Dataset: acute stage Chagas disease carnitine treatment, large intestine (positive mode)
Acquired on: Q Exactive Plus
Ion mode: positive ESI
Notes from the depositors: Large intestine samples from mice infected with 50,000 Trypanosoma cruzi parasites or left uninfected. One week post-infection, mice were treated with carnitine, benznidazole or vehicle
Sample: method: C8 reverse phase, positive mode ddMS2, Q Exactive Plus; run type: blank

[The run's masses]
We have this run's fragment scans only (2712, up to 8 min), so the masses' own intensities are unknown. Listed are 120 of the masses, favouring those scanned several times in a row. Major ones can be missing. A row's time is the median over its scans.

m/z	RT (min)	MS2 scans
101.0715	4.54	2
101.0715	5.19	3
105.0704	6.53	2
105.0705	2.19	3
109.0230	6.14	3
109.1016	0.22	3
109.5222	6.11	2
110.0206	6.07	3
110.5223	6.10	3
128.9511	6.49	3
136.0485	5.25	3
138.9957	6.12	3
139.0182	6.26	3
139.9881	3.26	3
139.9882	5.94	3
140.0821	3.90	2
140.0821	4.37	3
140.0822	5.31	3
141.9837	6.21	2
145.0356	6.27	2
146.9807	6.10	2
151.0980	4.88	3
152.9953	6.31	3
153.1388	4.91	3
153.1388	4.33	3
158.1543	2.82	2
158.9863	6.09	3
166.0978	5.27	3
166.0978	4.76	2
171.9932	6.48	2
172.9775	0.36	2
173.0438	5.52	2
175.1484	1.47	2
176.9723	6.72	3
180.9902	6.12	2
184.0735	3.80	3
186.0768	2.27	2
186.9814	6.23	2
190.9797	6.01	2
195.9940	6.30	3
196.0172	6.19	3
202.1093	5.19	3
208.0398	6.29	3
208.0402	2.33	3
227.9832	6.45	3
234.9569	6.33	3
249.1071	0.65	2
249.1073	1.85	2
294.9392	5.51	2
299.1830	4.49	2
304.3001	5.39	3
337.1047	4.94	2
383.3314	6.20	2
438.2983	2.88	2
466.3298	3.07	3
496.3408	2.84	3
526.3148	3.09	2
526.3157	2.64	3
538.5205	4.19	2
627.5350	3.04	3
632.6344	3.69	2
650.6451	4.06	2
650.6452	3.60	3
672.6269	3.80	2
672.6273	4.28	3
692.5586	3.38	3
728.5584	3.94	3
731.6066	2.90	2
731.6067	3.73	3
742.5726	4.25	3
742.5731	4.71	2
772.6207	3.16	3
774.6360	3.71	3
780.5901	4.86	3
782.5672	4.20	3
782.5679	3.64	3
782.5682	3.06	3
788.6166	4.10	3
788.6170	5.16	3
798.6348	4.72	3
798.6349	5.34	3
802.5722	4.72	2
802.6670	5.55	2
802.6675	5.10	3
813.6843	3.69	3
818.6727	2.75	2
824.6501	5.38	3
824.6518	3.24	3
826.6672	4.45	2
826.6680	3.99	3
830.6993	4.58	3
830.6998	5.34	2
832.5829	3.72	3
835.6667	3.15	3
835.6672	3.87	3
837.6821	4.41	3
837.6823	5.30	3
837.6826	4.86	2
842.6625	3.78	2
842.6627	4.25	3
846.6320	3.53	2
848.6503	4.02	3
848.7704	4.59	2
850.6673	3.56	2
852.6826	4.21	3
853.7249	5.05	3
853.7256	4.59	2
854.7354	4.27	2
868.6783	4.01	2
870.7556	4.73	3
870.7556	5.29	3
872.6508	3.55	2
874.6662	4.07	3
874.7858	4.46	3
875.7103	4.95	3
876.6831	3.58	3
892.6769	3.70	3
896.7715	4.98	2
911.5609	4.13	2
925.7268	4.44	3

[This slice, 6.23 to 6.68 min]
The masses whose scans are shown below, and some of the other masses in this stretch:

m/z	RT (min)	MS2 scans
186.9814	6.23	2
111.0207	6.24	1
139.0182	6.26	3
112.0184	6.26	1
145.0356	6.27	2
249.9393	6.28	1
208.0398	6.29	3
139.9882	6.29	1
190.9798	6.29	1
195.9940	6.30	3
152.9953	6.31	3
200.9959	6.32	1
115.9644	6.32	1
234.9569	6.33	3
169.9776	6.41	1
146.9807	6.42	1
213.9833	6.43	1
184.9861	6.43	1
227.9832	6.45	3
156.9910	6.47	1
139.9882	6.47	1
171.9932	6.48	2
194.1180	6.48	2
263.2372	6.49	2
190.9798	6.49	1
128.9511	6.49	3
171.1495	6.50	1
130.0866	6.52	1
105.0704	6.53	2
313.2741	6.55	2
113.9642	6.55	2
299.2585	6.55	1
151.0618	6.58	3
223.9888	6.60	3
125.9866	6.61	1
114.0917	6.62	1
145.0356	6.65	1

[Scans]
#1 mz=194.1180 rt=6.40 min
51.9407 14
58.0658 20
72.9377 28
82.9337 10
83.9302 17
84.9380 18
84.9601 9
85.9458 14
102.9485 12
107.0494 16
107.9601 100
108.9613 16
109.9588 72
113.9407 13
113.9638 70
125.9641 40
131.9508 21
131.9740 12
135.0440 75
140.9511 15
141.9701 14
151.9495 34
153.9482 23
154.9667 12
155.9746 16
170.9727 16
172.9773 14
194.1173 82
C11H16NO2+; most likely C11H15NO2 as [M+H]+. No structure assigned. Some main peaks are unassigned, so the spectrum may be mixed.

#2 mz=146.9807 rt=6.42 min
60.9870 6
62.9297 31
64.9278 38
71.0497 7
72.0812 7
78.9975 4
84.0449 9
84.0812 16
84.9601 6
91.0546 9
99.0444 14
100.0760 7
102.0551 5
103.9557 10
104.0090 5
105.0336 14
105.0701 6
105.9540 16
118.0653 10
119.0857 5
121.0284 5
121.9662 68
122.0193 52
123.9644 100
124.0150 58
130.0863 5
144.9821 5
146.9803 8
Reads as inorganic or metal-containing ion. This scan alone may not settle the call.

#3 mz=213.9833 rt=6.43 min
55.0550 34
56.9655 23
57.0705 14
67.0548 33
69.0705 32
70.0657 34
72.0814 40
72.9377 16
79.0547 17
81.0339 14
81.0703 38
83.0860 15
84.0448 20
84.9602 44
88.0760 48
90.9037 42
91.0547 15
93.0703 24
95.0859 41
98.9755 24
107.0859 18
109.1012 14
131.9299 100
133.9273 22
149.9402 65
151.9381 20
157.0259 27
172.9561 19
Reads as inorganic or metal-containing ion. This scan alone may not settle the call.

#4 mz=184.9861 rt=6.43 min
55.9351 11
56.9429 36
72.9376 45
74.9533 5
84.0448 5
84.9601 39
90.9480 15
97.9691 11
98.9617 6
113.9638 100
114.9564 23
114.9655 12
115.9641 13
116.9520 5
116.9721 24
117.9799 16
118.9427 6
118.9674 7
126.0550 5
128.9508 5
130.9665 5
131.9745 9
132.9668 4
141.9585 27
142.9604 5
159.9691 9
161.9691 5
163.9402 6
Reads as inorganic or metal-containing ion.

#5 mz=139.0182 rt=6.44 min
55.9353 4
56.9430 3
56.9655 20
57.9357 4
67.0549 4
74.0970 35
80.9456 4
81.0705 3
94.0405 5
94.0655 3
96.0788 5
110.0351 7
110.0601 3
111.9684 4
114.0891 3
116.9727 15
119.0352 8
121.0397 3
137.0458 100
Reads as inorganic or metal-containing ion. This scan alone may not settle the call.

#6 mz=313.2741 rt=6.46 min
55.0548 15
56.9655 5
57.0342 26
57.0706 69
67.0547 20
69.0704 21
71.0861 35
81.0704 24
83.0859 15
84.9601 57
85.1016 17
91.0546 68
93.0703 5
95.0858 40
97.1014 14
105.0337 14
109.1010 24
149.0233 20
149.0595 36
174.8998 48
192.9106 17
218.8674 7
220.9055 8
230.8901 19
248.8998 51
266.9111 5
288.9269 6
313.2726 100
Small ions: 109.1010 C8H13+, 97.1014 C7H13+, 95.0858 C7H11+, 93.0703 C7H9+, 91.0546 C7H7+, 85.1016 C6H13+, 83.0859 C6H11+, 81.0704 C6H9+, 71.0861 C5H11+, 69.0704 C5H9+, 67.0547 C5H7+, 57.0706 C4H9+, 57.0342 C3H5O+, 55.0548 C4H7+.

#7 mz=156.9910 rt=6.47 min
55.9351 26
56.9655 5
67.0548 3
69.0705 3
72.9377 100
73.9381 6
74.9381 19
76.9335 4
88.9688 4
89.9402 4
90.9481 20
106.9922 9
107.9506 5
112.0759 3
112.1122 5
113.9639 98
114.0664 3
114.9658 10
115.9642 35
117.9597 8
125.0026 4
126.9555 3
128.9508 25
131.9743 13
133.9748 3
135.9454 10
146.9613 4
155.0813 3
Reads as inorganic or metal-containing ion.

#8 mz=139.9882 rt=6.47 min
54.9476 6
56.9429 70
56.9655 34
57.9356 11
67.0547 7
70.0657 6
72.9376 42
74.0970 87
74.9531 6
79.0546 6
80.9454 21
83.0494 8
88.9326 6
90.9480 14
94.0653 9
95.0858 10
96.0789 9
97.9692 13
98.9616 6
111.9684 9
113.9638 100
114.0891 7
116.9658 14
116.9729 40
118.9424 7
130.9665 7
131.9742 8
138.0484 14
Reads as inorganic or metal-containing ion.

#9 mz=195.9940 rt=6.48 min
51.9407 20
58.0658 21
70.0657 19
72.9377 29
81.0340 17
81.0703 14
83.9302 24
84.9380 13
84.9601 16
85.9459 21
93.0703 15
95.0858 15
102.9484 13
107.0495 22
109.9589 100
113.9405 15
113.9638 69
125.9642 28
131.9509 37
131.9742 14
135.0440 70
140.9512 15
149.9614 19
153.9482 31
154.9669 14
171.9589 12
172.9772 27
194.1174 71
Reads as inorganic or metal-containing ion.

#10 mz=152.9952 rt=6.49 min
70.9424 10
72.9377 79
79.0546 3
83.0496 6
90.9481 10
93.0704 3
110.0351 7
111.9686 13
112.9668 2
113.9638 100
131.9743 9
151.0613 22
Reads as inorganic or metal-containing ion.

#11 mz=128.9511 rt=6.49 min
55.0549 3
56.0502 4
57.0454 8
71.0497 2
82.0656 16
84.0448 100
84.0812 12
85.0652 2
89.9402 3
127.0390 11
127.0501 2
Not annotated.

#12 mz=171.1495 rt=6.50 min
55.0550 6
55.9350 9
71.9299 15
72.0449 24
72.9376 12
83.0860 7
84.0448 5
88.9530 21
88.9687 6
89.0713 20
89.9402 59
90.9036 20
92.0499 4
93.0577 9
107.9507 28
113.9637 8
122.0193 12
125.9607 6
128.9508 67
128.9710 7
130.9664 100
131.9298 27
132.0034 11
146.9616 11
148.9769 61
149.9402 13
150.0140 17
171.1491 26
Tentative composition C9H19N2O+. The call may need more than this one scan. Some main peaks are unassigned, so the spectrum may be mixed.

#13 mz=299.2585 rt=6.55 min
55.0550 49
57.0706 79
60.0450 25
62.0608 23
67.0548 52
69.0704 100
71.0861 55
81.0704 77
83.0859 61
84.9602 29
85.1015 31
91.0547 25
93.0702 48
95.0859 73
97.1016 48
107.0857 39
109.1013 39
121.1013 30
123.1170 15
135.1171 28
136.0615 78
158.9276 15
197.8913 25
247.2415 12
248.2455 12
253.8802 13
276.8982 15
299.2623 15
Small ions: 123.1170 C9H15+, 109.1013 C8H13+, 97.1016 C7H13+, 95.0859 C7H11+, 93.0702 C7H9+, 91.0547 C7H7+, 85.1015 C6H13+, 83.0859 C6H11+, 81.0704 C6H9+, 71.0861 C5H11+, 69.0704 C5H9+, 67.0548 C5H7+, 60.0450 C2H6NO+, 57.0706 C4H9+.

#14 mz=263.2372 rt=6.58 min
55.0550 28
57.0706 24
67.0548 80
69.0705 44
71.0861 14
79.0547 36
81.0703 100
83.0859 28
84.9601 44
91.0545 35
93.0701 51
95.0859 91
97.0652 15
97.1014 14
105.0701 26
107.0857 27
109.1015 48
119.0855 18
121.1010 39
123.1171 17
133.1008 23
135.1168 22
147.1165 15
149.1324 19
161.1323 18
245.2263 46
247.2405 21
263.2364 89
Composition C18H31O+; not identified further.
Peak assignments: m/z 263.2364 C18H31O+ precursor; m/z 245.2263 C18H29+ loss of H2O; m/z 161.1323 C12H17+ loss of C6H14O; m/z 149.1324 C11H17+ loss of C7H14O; m/z 147.1165 C11H15+ loss of C7H16O; m/z 135.1168 C10H15+ loss of C8H16O; m/z 133.1008 C10H13+ loss of C8H18O; m/z 123.1171 C9H15+ loss of C9H16O; m/z 119.0855 C9H11+ loss of C9H20O; m/z 109.1015 C8H13+ loss of C10H18O; m/z 107.0857 C8H11+ loss of C10H20O; m/z 105.0701 C8H9+ loss of C10H22O; m/z 97.1014 C7H13+ loss of C11H18O; m/z 97.0652 C6H9O+ loss of C12H22; m/z 95.0859 C7H11+ loss of C11H20O; m/z 93.0701 C7H9+ loss of C11H22O; m/z 91.0545 C7H7+ loss of C11H24O; m/z 83.0859 C6H11+ loss of C12H20O; m/z 81.0703 C6H9+ loss of C12H22O; m/z 79.0547 C6H7+ loss of C12H24O; m/z 71.0861 C5H11+ loss of C13H20O; m/z 69.0705 C5H9+ loss of C13H22O; m/z 67.0548 C5H7+ loss of C13H24O; m/z 57.0706 C4H9+; m/z 55.0550 C4H7+

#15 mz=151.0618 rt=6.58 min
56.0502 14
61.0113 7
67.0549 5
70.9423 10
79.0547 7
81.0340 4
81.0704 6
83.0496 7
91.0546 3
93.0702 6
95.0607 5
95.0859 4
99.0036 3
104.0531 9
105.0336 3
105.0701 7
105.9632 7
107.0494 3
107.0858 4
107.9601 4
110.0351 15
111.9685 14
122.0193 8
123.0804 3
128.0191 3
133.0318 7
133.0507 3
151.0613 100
Tentative composition C6H7N4O+.

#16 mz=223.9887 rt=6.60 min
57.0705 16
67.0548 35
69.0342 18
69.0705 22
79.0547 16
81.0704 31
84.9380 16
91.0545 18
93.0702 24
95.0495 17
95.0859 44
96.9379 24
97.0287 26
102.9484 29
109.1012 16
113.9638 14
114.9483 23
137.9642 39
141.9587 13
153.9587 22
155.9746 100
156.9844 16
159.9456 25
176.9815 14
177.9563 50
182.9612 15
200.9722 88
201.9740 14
Reads as inorganic or metal-containing ion. This scan alone may not settle the call.

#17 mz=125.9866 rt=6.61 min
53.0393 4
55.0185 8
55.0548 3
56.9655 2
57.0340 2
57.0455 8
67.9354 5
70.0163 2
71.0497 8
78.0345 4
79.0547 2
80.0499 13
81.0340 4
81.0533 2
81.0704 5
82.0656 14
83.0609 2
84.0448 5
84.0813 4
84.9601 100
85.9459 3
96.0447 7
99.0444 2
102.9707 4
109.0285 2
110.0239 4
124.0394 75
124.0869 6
Not annotated.

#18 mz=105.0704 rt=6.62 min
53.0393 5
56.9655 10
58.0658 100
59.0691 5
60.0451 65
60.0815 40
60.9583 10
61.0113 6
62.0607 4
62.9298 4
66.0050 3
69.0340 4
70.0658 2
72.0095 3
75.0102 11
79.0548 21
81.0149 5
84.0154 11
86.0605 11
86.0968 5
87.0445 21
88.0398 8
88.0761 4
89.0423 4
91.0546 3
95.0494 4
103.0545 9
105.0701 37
Composition C8H9+; not identified further. Possibly formed in the source. Some main peaks are unassigned, so the spectrum may be mixed.

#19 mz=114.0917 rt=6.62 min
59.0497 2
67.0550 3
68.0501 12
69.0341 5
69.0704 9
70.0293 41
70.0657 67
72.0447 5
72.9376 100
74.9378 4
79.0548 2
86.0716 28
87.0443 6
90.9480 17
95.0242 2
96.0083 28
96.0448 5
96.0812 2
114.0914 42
C6H12NO+; most likely C6H11NO as [M+H]+. No structure assigned.

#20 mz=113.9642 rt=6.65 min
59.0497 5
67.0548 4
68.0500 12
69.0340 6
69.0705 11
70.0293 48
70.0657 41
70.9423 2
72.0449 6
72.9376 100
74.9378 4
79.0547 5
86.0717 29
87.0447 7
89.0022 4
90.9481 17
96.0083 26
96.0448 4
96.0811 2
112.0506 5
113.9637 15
Not annotated.

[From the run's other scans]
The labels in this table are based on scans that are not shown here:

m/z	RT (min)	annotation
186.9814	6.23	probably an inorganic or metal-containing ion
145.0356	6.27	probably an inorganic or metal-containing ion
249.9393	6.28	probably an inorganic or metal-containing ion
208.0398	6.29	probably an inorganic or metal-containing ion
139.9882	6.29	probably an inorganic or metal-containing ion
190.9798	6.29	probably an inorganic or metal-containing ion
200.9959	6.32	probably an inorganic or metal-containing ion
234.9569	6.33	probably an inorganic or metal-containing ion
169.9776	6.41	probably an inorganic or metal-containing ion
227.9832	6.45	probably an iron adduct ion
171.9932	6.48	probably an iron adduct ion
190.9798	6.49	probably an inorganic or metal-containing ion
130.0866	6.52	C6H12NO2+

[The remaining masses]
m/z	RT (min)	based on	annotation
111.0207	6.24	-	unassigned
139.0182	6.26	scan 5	probably an inorganic or metal-containing ion
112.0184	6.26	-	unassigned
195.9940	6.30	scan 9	probably an inorganic or metal-containing ion
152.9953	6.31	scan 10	probably an inorganic or metal-containing ion
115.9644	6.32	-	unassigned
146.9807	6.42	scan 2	probably an inorganic or metal-containing ion
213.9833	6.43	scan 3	probably an inorganic or metal-containing ion
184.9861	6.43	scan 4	probably an inorganic or metal-containing ion
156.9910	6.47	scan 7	probably an inorganic or metal-containing ion
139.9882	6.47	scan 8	probably an inorganic or metal-containing ion
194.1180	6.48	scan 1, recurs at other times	probably C11H15NO2 [M+H]+ (the spectrum may be mixed) (perhaps background, or a peak's tail)
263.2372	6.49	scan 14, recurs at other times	C18H31O+ (perhaps background, or a peak's tail)
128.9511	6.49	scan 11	unassigned
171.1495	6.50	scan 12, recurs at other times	tentatively C9H19N2O+ (the spectrum may be mixed) (perhaps background, or a peak's tail)
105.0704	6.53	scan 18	probably C8H9+ (the spectrum may be mixed)
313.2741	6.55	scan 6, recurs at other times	unassigned (perhaps background, or a peak's tail)
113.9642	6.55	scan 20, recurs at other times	unassigned (perhaps background, or a peak's tail)
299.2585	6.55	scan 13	unassigned
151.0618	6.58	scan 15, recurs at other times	tentatively C6H7N4O+ (perhaps background, or a peak's tail)
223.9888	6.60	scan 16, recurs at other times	probably an inorganic or metal-containing ion (perhaps background, or a peak's tail)
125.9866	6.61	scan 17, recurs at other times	unassigned (perhaps background, or a peak's tail)
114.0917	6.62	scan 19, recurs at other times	probably C6H11NO [M+H]+ (perhaps background, or a peak's tail)
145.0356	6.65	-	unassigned